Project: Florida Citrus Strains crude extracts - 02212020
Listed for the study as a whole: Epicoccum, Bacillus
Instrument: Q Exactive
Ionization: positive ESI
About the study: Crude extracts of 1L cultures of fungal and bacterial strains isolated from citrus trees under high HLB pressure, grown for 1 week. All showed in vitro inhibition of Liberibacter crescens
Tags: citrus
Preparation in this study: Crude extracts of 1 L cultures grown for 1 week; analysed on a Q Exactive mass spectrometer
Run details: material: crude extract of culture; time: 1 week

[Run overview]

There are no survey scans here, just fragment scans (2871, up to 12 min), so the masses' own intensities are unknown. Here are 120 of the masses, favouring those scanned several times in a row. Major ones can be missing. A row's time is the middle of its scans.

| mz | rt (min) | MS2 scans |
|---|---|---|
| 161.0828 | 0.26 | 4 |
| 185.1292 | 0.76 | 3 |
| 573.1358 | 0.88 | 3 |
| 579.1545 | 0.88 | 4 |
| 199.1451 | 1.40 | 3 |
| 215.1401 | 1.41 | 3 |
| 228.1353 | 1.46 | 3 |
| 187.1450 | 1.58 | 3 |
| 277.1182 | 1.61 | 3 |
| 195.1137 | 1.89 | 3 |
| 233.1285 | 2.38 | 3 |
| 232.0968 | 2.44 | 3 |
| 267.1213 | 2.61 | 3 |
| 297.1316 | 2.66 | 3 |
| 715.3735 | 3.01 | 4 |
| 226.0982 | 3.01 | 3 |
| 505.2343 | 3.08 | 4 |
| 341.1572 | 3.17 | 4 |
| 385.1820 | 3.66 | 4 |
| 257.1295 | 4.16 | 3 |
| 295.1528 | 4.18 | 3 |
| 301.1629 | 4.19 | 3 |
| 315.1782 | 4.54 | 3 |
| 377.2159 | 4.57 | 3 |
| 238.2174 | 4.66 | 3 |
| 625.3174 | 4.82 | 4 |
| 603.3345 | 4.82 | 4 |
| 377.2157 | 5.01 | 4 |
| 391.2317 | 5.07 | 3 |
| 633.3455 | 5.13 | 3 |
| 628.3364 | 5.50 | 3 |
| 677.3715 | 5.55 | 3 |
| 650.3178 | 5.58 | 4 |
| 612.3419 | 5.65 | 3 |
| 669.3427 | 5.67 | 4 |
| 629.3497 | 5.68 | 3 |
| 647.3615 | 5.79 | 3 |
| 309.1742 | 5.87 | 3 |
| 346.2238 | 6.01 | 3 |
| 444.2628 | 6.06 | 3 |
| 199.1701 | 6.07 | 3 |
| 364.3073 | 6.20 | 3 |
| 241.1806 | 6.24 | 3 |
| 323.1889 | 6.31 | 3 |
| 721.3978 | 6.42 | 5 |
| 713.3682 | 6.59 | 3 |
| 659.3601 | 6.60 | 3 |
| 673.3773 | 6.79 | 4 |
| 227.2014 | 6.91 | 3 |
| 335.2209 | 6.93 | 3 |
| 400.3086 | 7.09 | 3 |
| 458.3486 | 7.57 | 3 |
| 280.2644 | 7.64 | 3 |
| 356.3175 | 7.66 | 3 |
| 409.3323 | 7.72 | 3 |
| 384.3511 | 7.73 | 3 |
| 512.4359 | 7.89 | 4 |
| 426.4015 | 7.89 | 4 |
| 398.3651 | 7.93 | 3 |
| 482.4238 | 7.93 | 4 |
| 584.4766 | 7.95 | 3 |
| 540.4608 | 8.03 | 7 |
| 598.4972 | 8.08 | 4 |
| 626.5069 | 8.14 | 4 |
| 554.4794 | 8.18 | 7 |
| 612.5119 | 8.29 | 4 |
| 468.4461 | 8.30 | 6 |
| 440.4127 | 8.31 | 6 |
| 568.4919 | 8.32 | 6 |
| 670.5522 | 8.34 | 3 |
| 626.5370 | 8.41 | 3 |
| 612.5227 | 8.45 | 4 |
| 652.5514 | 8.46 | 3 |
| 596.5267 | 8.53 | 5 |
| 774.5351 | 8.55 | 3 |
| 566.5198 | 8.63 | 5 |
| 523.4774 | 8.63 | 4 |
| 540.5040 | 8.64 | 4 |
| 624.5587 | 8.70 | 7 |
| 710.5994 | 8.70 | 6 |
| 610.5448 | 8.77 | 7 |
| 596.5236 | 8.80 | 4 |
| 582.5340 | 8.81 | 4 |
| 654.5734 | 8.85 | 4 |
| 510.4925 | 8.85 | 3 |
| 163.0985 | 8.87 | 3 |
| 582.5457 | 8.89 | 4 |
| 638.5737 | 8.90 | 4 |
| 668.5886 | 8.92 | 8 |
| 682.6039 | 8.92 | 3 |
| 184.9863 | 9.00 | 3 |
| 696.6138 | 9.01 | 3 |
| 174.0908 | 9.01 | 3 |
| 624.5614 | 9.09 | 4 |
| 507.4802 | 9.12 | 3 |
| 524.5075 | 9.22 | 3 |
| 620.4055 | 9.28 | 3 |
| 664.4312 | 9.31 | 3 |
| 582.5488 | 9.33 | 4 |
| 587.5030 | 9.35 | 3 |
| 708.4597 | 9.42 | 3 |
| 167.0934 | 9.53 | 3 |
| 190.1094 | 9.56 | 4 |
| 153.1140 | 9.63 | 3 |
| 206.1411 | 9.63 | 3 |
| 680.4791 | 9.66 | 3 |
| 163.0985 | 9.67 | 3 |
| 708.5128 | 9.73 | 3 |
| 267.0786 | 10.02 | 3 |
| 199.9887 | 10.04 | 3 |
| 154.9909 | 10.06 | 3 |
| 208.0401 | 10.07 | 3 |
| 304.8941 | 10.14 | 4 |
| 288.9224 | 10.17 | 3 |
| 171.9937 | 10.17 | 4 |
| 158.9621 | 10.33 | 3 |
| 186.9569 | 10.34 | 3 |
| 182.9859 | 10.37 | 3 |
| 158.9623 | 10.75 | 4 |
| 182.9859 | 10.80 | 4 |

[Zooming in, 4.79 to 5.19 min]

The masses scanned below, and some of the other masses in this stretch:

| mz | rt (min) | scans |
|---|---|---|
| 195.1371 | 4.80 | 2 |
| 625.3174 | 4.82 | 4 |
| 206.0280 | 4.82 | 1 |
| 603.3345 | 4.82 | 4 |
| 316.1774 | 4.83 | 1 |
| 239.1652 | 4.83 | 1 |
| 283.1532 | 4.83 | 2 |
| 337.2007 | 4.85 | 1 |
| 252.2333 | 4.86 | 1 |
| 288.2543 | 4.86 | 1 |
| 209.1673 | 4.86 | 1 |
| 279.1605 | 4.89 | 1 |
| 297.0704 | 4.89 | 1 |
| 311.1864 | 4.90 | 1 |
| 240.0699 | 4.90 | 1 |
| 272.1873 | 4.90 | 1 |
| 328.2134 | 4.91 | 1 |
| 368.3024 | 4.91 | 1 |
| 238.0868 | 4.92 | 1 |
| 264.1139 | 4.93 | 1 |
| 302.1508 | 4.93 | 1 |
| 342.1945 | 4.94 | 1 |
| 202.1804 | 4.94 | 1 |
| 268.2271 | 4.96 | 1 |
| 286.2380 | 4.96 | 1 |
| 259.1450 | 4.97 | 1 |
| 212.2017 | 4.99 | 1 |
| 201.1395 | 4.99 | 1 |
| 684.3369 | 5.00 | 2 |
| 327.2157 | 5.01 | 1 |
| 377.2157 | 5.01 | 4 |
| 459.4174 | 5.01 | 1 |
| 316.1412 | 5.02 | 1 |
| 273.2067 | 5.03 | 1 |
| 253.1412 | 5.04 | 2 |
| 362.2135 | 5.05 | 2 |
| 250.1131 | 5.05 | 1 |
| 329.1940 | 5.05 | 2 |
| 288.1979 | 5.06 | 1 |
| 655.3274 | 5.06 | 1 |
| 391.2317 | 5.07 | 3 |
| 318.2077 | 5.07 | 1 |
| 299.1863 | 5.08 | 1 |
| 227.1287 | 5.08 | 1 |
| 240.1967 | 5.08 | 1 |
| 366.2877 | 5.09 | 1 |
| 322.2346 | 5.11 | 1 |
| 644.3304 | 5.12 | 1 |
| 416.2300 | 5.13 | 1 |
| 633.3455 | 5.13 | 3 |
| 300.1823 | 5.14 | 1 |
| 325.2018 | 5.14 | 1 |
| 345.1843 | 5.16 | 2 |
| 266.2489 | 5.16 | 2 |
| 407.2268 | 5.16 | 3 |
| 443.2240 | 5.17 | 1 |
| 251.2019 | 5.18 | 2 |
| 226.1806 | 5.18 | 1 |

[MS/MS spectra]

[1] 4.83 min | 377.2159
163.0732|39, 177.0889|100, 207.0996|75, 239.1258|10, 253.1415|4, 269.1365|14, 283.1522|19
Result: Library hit: COCN(CO)c1nc(N(COC)COC)nc(N(COC)COC)n1; C14H28N6O6; [M+H]+.
Annotated peaks: m/z 283.1522 C11H19N6O3+; m/z 253.1415 C9H21N2O6+; m/z 239.1258 C8H19N2O6+; m/z 207.0996 C8H11N6O+; m/z 177.0889 C7H9N6+; m/z 163.0732 C6H7N6+

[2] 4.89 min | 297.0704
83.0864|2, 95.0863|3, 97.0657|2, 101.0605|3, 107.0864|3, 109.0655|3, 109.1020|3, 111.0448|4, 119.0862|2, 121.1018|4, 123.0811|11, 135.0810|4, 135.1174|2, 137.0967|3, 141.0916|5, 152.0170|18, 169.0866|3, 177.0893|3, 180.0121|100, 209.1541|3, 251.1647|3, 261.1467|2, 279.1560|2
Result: Best ion formula, uncertain: C16H13N2O2S+. (p = 0.54).
Annotated peaks: m/z 180.0121 C8H6NO2S+; m/z 152.0170 C7H6NOS+

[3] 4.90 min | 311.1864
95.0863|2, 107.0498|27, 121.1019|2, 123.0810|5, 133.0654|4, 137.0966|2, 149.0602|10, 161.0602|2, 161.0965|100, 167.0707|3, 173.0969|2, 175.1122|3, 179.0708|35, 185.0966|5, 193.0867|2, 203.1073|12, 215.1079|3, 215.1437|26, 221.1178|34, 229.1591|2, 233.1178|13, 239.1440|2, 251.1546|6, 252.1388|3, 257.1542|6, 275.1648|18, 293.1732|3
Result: Best ion formula, uncertain: C17H27O5+. (p = 0.64).
Annotated peaks: m/z 275.1648 C17H23O3+ loss of 2 H2O; m/z 257.1542 C17H21O2+ loss of 3 H2O; m/z 233.1178 C14H17O3+; m/z 221.1178 C13H17O3+ loss of C4H10O2; m/z 215.1437 C15H19O+; m/z 179.0708 C10H11O3+; m/z 161.0965 C11H13O+; m/z 149.0602 C9H9O2+; m/z 123.0810 C8H11O+; m/z 107.0498 C7H7O+

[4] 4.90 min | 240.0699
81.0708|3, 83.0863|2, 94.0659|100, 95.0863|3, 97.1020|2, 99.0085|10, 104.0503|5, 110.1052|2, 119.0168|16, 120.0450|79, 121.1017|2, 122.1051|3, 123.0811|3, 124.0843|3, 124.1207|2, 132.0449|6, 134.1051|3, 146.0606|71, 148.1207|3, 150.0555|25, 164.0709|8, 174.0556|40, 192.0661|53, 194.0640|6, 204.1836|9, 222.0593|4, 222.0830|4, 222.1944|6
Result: Tentatively Thiobutacin, CSC(CC(=O)c1ccccc1N)C(=O)O (C11H13NO3S, [M+H]+). (p = 0.66).
Ranked candidates for C11H13NO3S [M+H]+: Thiobutacin, CSC(CC(=O)c1ccccc1N)C(=O)O (0.66); 4-anilino-2-methylsulfanyl-4-oxobutanoic acid, CSC(CC(=O)Nc1ccccc1)C(=O)O (0.06); none of these (0.28)
Annotated peaks: m/z 222.0593 C11H12NO2S+ loss of H2O; m/z 194.0640 C10H12NOS+ loss of CH2O2; m/z 192.0661 C10H10NO3+ loss of CH4S; m/z 174.0556 C10H8NO2+; m/z 164.0709 C9H10NO2+ loss of C2H4OS; m/z 150.0555 C8H8NO2+ loss of C3H6OS; m/z 146.0606 C9H8NO+ loss of C2H6O2S; m/z 132.0449 C8H6NO+; m/z 120.0450 C7H6NO+; m/z 119.0168 C4H7O2S+; m/z 104.0503 C7H6N+; m/z 99.0085 C4H3O3+; m/z 94.0659 C6H8N+

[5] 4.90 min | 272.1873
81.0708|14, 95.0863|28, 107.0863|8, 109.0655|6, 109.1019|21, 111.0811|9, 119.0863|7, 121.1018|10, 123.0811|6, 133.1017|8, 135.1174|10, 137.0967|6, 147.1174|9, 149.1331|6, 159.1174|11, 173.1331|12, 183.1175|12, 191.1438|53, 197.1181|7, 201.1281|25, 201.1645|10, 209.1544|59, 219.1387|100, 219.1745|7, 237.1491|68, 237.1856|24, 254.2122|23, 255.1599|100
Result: Composition C14H26NO4+; not identified further. (p = 1.00).
Annotated peaks: m/z 255.1599 C14H23O4+ loss of NH3; m/z 237.1491 C14H21O3+ loss of H2O + NH3; m/z 219.1387 C14H19O2+ loss of 2 H2O + NH3; m/z 209.1544 C13H21O2+ loss of CH5NO2; m/z 201.1281 C14H17O+; m/z 197.1181 C11H17O3+ loss of C3H9NO; m/z 191.1438 C13H19O+; m/z 183.1175 C14H15+; m/z 173.1331 C13H17+; m/z 159.1174 C12H15+; m/z 149.1331 C11H17+; m/z 147.1174 C11H15+; m/z 137.0967 C9H13O+; m/z 135.1174 C10H15+; m/z 133.1017 C10H13+; m/z 123.0811 C8H11O+; m/z 121.1018 C9H13+; m/z 119.0863 C9H11+; m/z 111.0811 C7H11O+; m/z 109.1019 C8H13+; m/z 109.0655 C7H9O+; m/z 107.0863 C8H11+; m/z 95.0863 C7H11+; m/z 81.0708 C6H9+

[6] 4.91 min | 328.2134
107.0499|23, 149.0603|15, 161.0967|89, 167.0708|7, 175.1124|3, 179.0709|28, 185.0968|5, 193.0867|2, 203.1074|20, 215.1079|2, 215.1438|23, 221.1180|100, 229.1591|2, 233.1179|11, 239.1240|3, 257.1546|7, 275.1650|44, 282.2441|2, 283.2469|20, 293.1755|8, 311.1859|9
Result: Composition C17H30NO5+; not identified further. (p = 0.95).
Annotated peaks: m/z 311.1859 C17H27O5+ loss of NH3; m/z 293.1755 C17H25O4+ loss of H2O + NH3; m/z 275.1650 C17H23O3+ loss of 2 H2O + NH3; m/z 257.1546 C17H21O2+; m/z 233.1179 C14H17O3+; m/z 215.1438 C15H19O+; m/z 179.0709 C10H11O3+; m/z 167.0708 C9H11O3+; m/z 161.0967 C11H13O+; m/z 149.0603 C9H9O2+; m/z 107.0499 C7H7O+

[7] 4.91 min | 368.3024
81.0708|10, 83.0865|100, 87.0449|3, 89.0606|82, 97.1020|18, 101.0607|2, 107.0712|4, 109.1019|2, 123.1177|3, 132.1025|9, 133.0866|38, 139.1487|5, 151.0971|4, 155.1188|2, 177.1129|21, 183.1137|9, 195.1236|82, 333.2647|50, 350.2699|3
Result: Ion C18H42NO6+, likely [M+NH4]+ of C18H38O6; structure open. (p = 0.98).
Ranked candidates for C18H38O6 [M+NH4]+: OCCCCCCCCCCOCCOCCOCCOCCO (in silico) (0.08); 1-[2-[2-[2-(2-hydroxyethoxy)ethoxy]ethoxy]ethoxy]decan-2-ol, CCCCCCCCC(O)COCCOCCOCCOCCO (0.03); none of these (0.89)
Annotated peaks: m/z 333.2647 C18H37O5+ loss of H2O + NH3; m/z 195.1236 C8H19O5+; m/z 177.1129 C8H17O4+; m/z 139.1487 C10H19+; m/z 133.0866 C6H13O3+; m/z 97.1020 C7H13+; m/z 89.0606 C4H9O2+; m/z 83.0865 C6H11+; m/z 81.0708 C6H9+

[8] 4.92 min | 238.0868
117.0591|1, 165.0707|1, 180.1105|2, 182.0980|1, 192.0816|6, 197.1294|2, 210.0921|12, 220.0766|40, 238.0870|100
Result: Ion C15H12NO2+, likely [M+H]+ of C15H11NO2; structure open. (p = 0.94).
Ranked candidates for C15H11NO2 [M+H]+: 3-[(2-hydroxyphenyl)methylidene]-1H-indol-2-one, O=C1Nc2ccccc2C1=Cc1ccccc1O (0.05); 3-[(4-hydroxyphenyl)methylidene]-1H-indol-2-one, O=C1Nc2ccccc2C1=Cc1ccc(O)cc1 (0.05); 2-[(2-hydroxyphenyl)methylidene]-1H-indol-3-one, O=C1C(=Cc2ccccc2O)Nc2ccccc21 (0.04); none of these (0.86)
Annotated peaks: m/z 238.0870 C15H12NO2+ (precursor); m/z 220.0766 C15H10NO+ loss of H2O; m/z 210.0921 C14H12NO+ loss of CO; m/z 192.0816 C14H10N+ loss of CH2O2

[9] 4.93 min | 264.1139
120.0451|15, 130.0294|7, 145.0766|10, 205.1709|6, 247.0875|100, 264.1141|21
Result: Ion C16H14N3O+, likely [M+H]+ of C16H13N3O; structure open. (p = 0.85). Class: Diazanaphthalenes.
Ranked candidates for C16H13N3O [M+H]+: 2-(1H-indol-3-yl)-2,3-dihydro-1H-quinazolin-4-one, O=C1NC(c2c[nH]c3ccccc23)Nc2ccccc21 (0.27); 2-(1H-indol-6-yl)-2,3-dihydro-1H-quinazolin-4-one, O=C1NC(c2ccc3cc[nH]c3c2)Nc2ccccc21 (0.08); 2-(1H-indol-5-yl)-2,3-dihydro-1H-quinazolin-4-one, O=C1NC(c2ccc3[nH]ccc3c2)Nc2ccccc21 (0.03); none of these (0.62)
Annotated peaks: m/z 264.1141 C16H14N3O+ (precursor); m/z 247.0875 C16H11N2O+ loss of NH3; m/z 145.0766 C9H9N2+; m/z 120.0451 C7H6NO+

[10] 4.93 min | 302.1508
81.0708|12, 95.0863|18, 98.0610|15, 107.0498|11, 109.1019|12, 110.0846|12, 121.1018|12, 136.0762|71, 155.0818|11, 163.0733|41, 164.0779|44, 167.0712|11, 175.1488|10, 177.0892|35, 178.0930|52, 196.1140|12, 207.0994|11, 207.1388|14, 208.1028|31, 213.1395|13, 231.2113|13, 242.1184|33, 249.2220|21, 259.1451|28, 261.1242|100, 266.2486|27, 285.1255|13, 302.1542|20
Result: Best ion formula, uncertain: C16H20N3O3+. (p = 0.59).
Annotated peaks: m/z 302.1542 C16H20N3O3+ (precursor); m/z 285.1255 C16H17N2O3+ loss of NH3; m/z 261.1242 C14H17N2O3+ loss of C2H3N; m/z 259.1451 C15H19N2O2+ loss of HNCO; m/z 242.1184 C15H16NO2+ loss of CH4N2O; m/z 213.1395 C14H17N2+ loss of C2H3NO3; m/z 207.1388 C13H19O2+ loss of C3HN3O; m/z 196.1140 C14H14N+; m/z 175.1488 C13H19+; m/z 167.0712 C9H11O3+; m/z 155.0818 C7H11N2O2+; m/z 136.0762 C8H10NO+; m/z 121.1018 C9H13+; m/z 109.1019 C8H13+; m/z 107.0498 C7H7O+; m/z 98.0610 C5H8NO+; m/z 95.0863 C7H11+; m/z 81.0708 C6H9+

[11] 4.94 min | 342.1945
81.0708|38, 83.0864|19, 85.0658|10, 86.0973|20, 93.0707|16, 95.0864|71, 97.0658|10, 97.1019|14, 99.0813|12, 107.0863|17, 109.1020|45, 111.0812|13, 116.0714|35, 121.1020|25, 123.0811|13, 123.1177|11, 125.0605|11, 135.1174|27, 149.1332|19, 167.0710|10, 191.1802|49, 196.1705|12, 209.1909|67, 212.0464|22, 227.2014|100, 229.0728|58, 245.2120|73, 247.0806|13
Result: Fragments with one fitting formula: 149.1332 C11H17+, 135.1174 C10H15+, 125.0605 C7H9O2+, 123.1177 C9H15+, 123.0811 C8H11O+, 121.1020 C9H13+, 116.0714 C5H10NO2+, 111.0812 C7H11O+, 109.1020 C8H13+, 107.0863 C8H11+, 99.0813 C6H11O+, 97.1019 C7H13+, 97.0658 C6H9O+, 95.0864 C7H11+, 93.0707 C7H9+, 86.0973 C5H12N+, 85.0658 C5H9O+, 83.0864 C6H11+, 81.0708 C6H9+.

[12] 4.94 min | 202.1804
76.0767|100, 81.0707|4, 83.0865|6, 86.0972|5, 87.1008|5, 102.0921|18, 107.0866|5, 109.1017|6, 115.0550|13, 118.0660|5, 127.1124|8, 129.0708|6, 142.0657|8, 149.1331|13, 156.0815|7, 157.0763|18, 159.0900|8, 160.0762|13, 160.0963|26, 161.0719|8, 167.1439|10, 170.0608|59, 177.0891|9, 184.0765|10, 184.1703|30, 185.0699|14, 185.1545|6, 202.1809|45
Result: Ion C11H24NO2+, likely [M+H]+ of C11H23NO2; structure open. (p = 0.80).
Ranked candidates for C11H23NO2 [M+H]+: N-(2-hydroxypropyl)octanamide, CCCCCCCC(=O)NCC(C)O (0.37); none of these (0.63)
Annotated peaks: m/z 202.1809 C11H24NO2+ (precursor); m/z 185.1545 C11H21O2+ loss of NH3; m/z 184.1703 C11H22NO+ loss of H2O; m/z 167.1439 C11H19O+ loss of H2O + NH3; m/z 149.1331 C11H17+ loss of 2 H2O + NH3; m/z 127.1124 C8H15O+ loss of C3H9NO; m/z 109.1017 C8H13+; m/z 107.0866 C8H11+; m/z 102.0921 C5H12NO+; m/z 86.0972 C5H12N+; m/z 83.0865 C6H11+; m/z 81.0707 C6H9+; m/z 76.0767 C3H10NO+

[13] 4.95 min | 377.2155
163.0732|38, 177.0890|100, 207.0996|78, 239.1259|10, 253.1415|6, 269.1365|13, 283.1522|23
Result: Level 2: C14H28N6O6 | [M+H]+ | COCN(CO)c1nc(N(COC)COC)nc(N(COC)COC)n1.
Annotated peaks: m/z 283.1522 C11H19N6O3+; m/z 253.1415 C9H21N2O6+; m/z 239.1259 C8H19N2O6+; m/z 207.0996 C8H11N6O+; m/z 177.0890 C7H9N6+; m/z 163.0732 C6H7N6+

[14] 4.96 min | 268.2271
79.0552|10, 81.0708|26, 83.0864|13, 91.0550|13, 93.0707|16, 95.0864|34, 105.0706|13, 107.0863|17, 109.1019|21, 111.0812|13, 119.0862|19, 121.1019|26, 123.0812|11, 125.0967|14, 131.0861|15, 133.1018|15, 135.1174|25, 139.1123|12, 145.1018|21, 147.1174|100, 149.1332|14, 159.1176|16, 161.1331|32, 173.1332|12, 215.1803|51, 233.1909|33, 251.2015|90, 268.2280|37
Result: Best ion formula, uncertain: C16H30NO2+. (p = 0.58).
Annotated peaks: m/z 268.2280 C16H30NO2+ (precursor); m/z 251.2015 C16H27O2+ loss of NH3; m/z 233.1909 C16H25O+ loss of H2O + NH3; m/z 215.1803 C16H23+ loss of 2 H2O + NH3; m/z 173.1332 C13H17+; m/z 149.1332 C11H17+; m/z 147.1174 C11H15+; m/z 145.1018 C11H13+; m/z 139.1123 C9H15O+; m/z 135.1174 C10H15+; m/z 133.1018 C10H13+; m/z 131.0861 C10H11+; m/z 125.0967 C8H13O+; m/z 123.0812 C8H11O+; m/z 121.1019 C9H13+; m/z 119.0862 C9H11+; m/z 111.0812 C7H11O+; m/z 109.1019 C8H13+; m/z 107.0863 C8H11+; m/z 105.0706 C8H9+; m/z 95.0864 C7H11+; m/z 93.0707 C7H9+; m/z 91.0550 C7H7+; m/z 83.0864 C6H11+; m/z 81.0708 C6H9+; m/z 79.0552 C6H7+

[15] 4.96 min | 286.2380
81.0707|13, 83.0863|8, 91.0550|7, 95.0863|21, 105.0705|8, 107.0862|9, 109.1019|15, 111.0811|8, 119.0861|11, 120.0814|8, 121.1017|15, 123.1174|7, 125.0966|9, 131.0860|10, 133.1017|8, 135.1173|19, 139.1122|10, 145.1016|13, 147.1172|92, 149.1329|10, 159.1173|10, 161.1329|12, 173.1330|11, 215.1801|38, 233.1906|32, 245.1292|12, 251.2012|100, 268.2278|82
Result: Composition C16H32NO3+; not identified further. (p = 1.00).
Annotated peaks: m/z 268.2278 C16H30NO2+ loss of H2O; m/z 251.2012 C16H27O2+ loss of H2O + NH3; m/z 233.1906 C16H25O+ loss of 2 H2O + NH3; m/z 215.1801 C16H23+; m/z 173.1330 C13H17+; m/z 149.1329 C11H17+; m/z 147.1172 C11H15+; m/z 145.1016 C11H13+; m/z 139.1122 C9H15O+; m/z 135.1173 C10H15+; m/z 133.1017 C10H13+; m/z 131.0860 C10H11+; m/z 125.0966 C8H13O+; m/z 123.1174 C9H15+; m/z 121.1017 C9H13+; m/z 119.0861 C9H11+; m/z 111.0811 C7H11O+; m/z 109.1019 C8H13+; m/z 107.0862 C8H11+; m/z 105.0705 C8H9+; m/z 95.0863 C7H11+; m/z 91.0550 C7H7+; m/z 83.0863 C6H11+; m/z 81.0707 C6H9+

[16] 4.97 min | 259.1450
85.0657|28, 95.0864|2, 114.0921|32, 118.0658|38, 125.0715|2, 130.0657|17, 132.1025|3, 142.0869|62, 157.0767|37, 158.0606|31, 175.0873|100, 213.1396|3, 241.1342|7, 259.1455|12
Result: Composition C15H19N2O2+; not identified further. (p = 1.00). Class: Indoles and derivatives.
Annotated peaks: m/z 259.1455 C15H19N2O2+ (precursor); m/z 241.1342 C15H17N2O+ loss of H2O; m/z 175.0873 C10H11N2O+ loss of C5H8O; m/z 158.0606 C10H8NO+; m/z 157.0767 C10H9N2+; m/z 142.0869 C7H12NO2+; m/z 130.0657 C9H8N+; m/z 118.0658 C8H8N+; m/z 114.0921 C6H12NO+; m/z 85.0657 C5H9O+

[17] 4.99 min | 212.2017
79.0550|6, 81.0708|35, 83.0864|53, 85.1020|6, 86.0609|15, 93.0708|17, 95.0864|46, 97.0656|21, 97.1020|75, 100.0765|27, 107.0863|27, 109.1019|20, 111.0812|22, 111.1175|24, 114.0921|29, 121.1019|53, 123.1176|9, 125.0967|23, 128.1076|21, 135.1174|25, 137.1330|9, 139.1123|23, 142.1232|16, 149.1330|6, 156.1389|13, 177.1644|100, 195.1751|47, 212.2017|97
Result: Composition C13H26NO+; not identified further. (p = 0.99).
Annotated peaks: m/z 212.2017 C13H26NO+ (precursor); m/z 195.1751 C13H23O+ loss of NH3; m/z 177.1644 C13H21+ loss of H2O + NH3; m/z 156.1389 C9H18NO+ loss of C4H8; m/z 149.1330 C11H17+; m/z 142.1232 C8H16NO+ loss of C5H10; m/z 139.1123 C9H15O+ loss of C4H11N; m/z 137.1330 C10H17+ loss of C3H9NO; m/z 135.1174 C10H15+; m/z 128.1076 C7H14NO+ loss of C6H12; m/z 125.0967 C8H13O+ loss of C5H13N; m/z 123.1176 C9H15+ loss of C4H11NO; m/z 114.0921 C6H12NO+ loss of C7H14; m/z 111.1175 C8H15+; m/z 111.0812 C7H11O+; m/z 109.1019 C8H13+; m/z 107.0863 C8H11+; m/z 100.0765 C5H10NO+; m/z 97.1020 C7H13+; m/z 97.0656 C6H9O+; m/z 95.0864 C7H11+; m/z 93.0708 C7H9+; m/z 86.0609 C4H8NO+; m/z 85.1020 C6H13+; m/z 83.0864 C6H11+; m/z 81.0708 C6H9+; m/z 79.0550 C6H7+

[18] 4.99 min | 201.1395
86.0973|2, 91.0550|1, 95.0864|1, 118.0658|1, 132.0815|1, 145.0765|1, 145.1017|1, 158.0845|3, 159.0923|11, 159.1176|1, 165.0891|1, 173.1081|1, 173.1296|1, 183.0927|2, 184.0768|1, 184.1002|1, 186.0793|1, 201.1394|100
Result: Composition C13H17N2+; not identified further. (p = 0.93).
Annotated peaks: m/z 201.1394 C13H17N2+ (precursor); m/z 173.1081 C11H13N2+ loss of C2H4; m/z 159.1176 C12H15+ loss of CH2N2; m/z 159.0923 C10H11N2+ loss of C3H6; m/z 158.0845 C10H10N2+•; m/z 145.1017 C11H13+ loss of C2H4N2; m/z 145.0765 C9H9N2+ loss of C4H8; m/z 132.0815 C9H10N+ loss of C4H7N; m/z 118.0658 C8H8N+ loss of C5H9N; m/z 95.0864 C7H11+; m/z 91.0550 C7H7+; m/z 86.0973 C5H12N+

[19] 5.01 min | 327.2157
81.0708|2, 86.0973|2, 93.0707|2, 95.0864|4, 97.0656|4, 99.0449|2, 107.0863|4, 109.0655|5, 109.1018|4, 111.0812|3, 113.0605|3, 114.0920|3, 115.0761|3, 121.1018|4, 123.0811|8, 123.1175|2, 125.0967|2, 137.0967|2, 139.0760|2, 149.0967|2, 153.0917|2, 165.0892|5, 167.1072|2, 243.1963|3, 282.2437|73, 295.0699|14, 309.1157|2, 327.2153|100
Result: Fragments with one fitting formula: 123.0811 C8H11O+, 121.1018 C9H13+, 109.1018 C8H13+, 109.0655 C7H9O+, 107.0863 C8H11+, 97.0656 C6H9O+, 95.0864 C7H11+.

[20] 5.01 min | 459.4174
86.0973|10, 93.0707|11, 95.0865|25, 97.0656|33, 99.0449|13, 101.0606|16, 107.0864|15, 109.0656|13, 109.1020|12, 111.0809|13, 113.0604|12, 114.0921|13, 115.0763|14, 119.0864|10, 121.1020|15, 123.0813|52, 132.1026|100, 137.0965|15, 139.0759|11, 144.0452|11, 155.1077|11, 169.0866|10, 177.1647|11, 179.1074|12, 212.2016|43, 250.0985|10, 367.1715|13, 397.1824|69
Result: Fragments with one fitting formula: 155.1077 C9H15O2+, 137.0965 C9H13O+, 132.1026 C6H14NO2+, 123.0813 C8H11O+, 121.1020 C9H13+, 119.0864 C9H11+, 115.0763 C6H11O2+, 114.0921 C6H12NO+, 113.0604 C6H9O2+, 111.0809 C7H11O+, 109.1020 C8H13+, 109.0656 C7H9O+, 107.0864 C8H11+, 101.0606 C5H9O2+, 99.0449 C5H7O2+, 97.0656 C6H9O+, 95.0865 C7H11+, 93.0707 C7H9+, 86.0973 C5H12N+.

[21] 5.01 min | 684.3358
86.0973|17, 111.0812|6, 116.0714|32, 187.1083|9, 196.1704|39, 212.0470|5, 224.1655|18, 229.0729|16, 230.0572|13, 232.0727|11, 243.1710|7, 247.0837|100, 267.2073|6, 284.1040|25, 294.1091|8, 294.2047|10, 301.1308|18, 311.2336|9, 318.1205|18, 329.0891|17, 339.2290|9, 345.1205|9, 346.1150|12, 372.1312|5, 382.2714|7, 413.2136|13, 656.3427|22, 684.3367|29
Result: Precursor loses CO to 656.3427. Fragments with one fitting formula: 116.0714 C5H10NO2+, 111.0812 C7H11O+, 86.0973 C5H12N+.

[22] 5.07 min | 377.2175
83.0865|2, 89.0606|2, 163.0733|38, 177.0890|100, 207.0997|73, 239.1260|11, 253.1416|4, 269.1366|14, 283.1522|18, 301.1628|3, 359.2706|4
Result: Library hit: COCN(CO)c1nc(N(COC)COC)nc(N(COC)COC)n1; C14H28N6O6; [M+H]+.
Annotated peaks: m/z 301.1628 C11H21N6O4+ loss of C3H8O2; m/z 283.1522 C11H19N6O3+; m/z 253.1416 C9H21N2O6+; m/z 207.0997 C8H11N6O+; m/z 177.0890 C7H9N6+; m/z 163.0733 C6H7N6+

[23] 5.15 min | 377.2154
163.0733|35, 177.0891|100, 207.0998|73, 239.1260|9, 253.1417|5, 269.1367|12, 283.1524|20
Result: [M+H]+ of C14H28N6O6; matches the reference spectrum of COCN(CO)c1nc(N(COC)COC)nc(N(COC)COC)n1.
Annotated peaks: m/z 283.1524 C11H19N6O3+; m/z 207.0998 C8H11N6O+; m/z 177.0891 C7H9N6+; m/z 163.0733 C6H7N6+

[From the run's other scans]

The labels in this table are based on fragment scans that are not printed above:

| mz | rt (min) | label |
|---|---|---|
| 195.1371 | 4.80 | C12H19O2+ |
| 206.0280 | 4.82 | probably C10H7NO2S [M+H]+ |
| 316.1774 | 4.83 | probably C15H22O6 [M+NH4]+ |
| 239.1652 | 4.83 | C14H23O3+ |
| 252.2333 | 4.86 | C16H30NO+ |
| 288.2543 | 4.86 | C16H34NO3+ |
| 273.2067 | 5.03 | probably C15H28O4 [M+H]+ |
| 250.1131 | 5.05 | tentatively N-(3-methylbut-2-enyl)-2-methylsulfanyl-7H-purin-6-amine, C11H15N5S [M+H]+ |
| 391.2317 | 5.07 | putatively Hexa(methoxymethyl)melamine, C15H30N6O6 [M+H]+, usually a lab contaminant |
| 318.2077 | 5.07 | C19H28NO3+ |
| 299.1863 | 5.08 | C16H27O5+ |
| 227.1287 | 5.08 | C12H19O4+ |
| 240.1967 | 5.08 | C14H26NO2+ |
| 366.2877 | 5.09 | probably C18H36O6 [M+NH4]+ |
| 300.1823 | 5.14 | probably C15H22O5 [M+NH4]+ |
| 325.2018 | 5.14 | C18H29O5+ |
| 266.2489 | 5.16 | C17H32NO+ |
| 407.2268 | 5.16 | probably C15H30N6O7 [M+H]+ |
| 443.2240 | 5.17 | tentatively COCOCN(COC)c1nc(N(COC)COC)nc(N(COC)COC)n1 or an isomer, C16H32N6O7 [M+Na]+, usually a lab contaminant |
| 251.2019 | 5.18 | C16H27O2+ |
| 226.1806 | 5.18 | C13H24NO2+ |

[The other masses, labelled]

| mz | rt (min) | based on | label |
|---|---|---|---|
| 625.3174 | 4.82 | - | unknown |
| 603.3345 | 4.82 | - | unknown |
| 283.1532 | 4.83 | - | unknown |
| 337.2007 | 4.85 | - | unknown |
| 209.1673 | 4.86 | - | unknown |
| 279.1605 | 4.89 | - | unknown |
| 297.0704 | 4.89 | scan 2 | tentatively C16H13N2O2S+ |
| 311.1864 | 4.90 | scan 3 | tentatively C17H27O5+ |
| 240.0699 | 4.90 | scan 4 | tentatively Thiobutacin, C11H13NO3S [M+H]+ |
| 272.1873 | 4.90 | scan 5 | C14H26NO4+ |
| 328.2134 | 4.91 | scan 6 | C17H30NO5+ |
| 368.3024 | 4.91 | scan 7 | probably C18H38O6 [M+NH4]+ |
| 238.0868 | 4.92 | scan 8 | probably C15H11NO2 [M+H]+ |
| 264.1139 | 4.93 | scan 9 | probably C16H13N3O [M+H]+ |
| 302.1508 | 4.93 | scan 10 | tentatively C16H20N3O3+ |
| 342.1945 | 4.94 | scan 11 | unknown |
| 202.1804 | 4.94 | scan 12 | probably C11H23NO2 [M+H]+ |
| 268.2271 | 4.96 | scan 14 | tentatively C16H30NO2+ |
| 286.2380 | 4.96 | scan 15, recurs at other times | C16H32NO3+ (perhaps background, or a peak's tail) |
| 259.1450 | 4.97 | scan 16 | C15H19N2O2+ |
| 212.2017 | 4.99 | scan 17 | C13H26NO+ |
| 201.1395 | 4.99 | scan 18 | C13H17N2+ |
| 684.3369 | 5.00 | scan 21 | unknown |
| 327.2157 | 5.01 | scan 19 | unknown |
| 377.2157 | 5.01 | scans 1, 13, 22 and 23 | putatively COCN(CO)c1nc(N(COC)COC)nc(N(COC)COC)n1, C14H28N6O6 [M+H]+, usually a lab contaminant |
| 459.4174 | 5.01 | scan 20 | unknown |
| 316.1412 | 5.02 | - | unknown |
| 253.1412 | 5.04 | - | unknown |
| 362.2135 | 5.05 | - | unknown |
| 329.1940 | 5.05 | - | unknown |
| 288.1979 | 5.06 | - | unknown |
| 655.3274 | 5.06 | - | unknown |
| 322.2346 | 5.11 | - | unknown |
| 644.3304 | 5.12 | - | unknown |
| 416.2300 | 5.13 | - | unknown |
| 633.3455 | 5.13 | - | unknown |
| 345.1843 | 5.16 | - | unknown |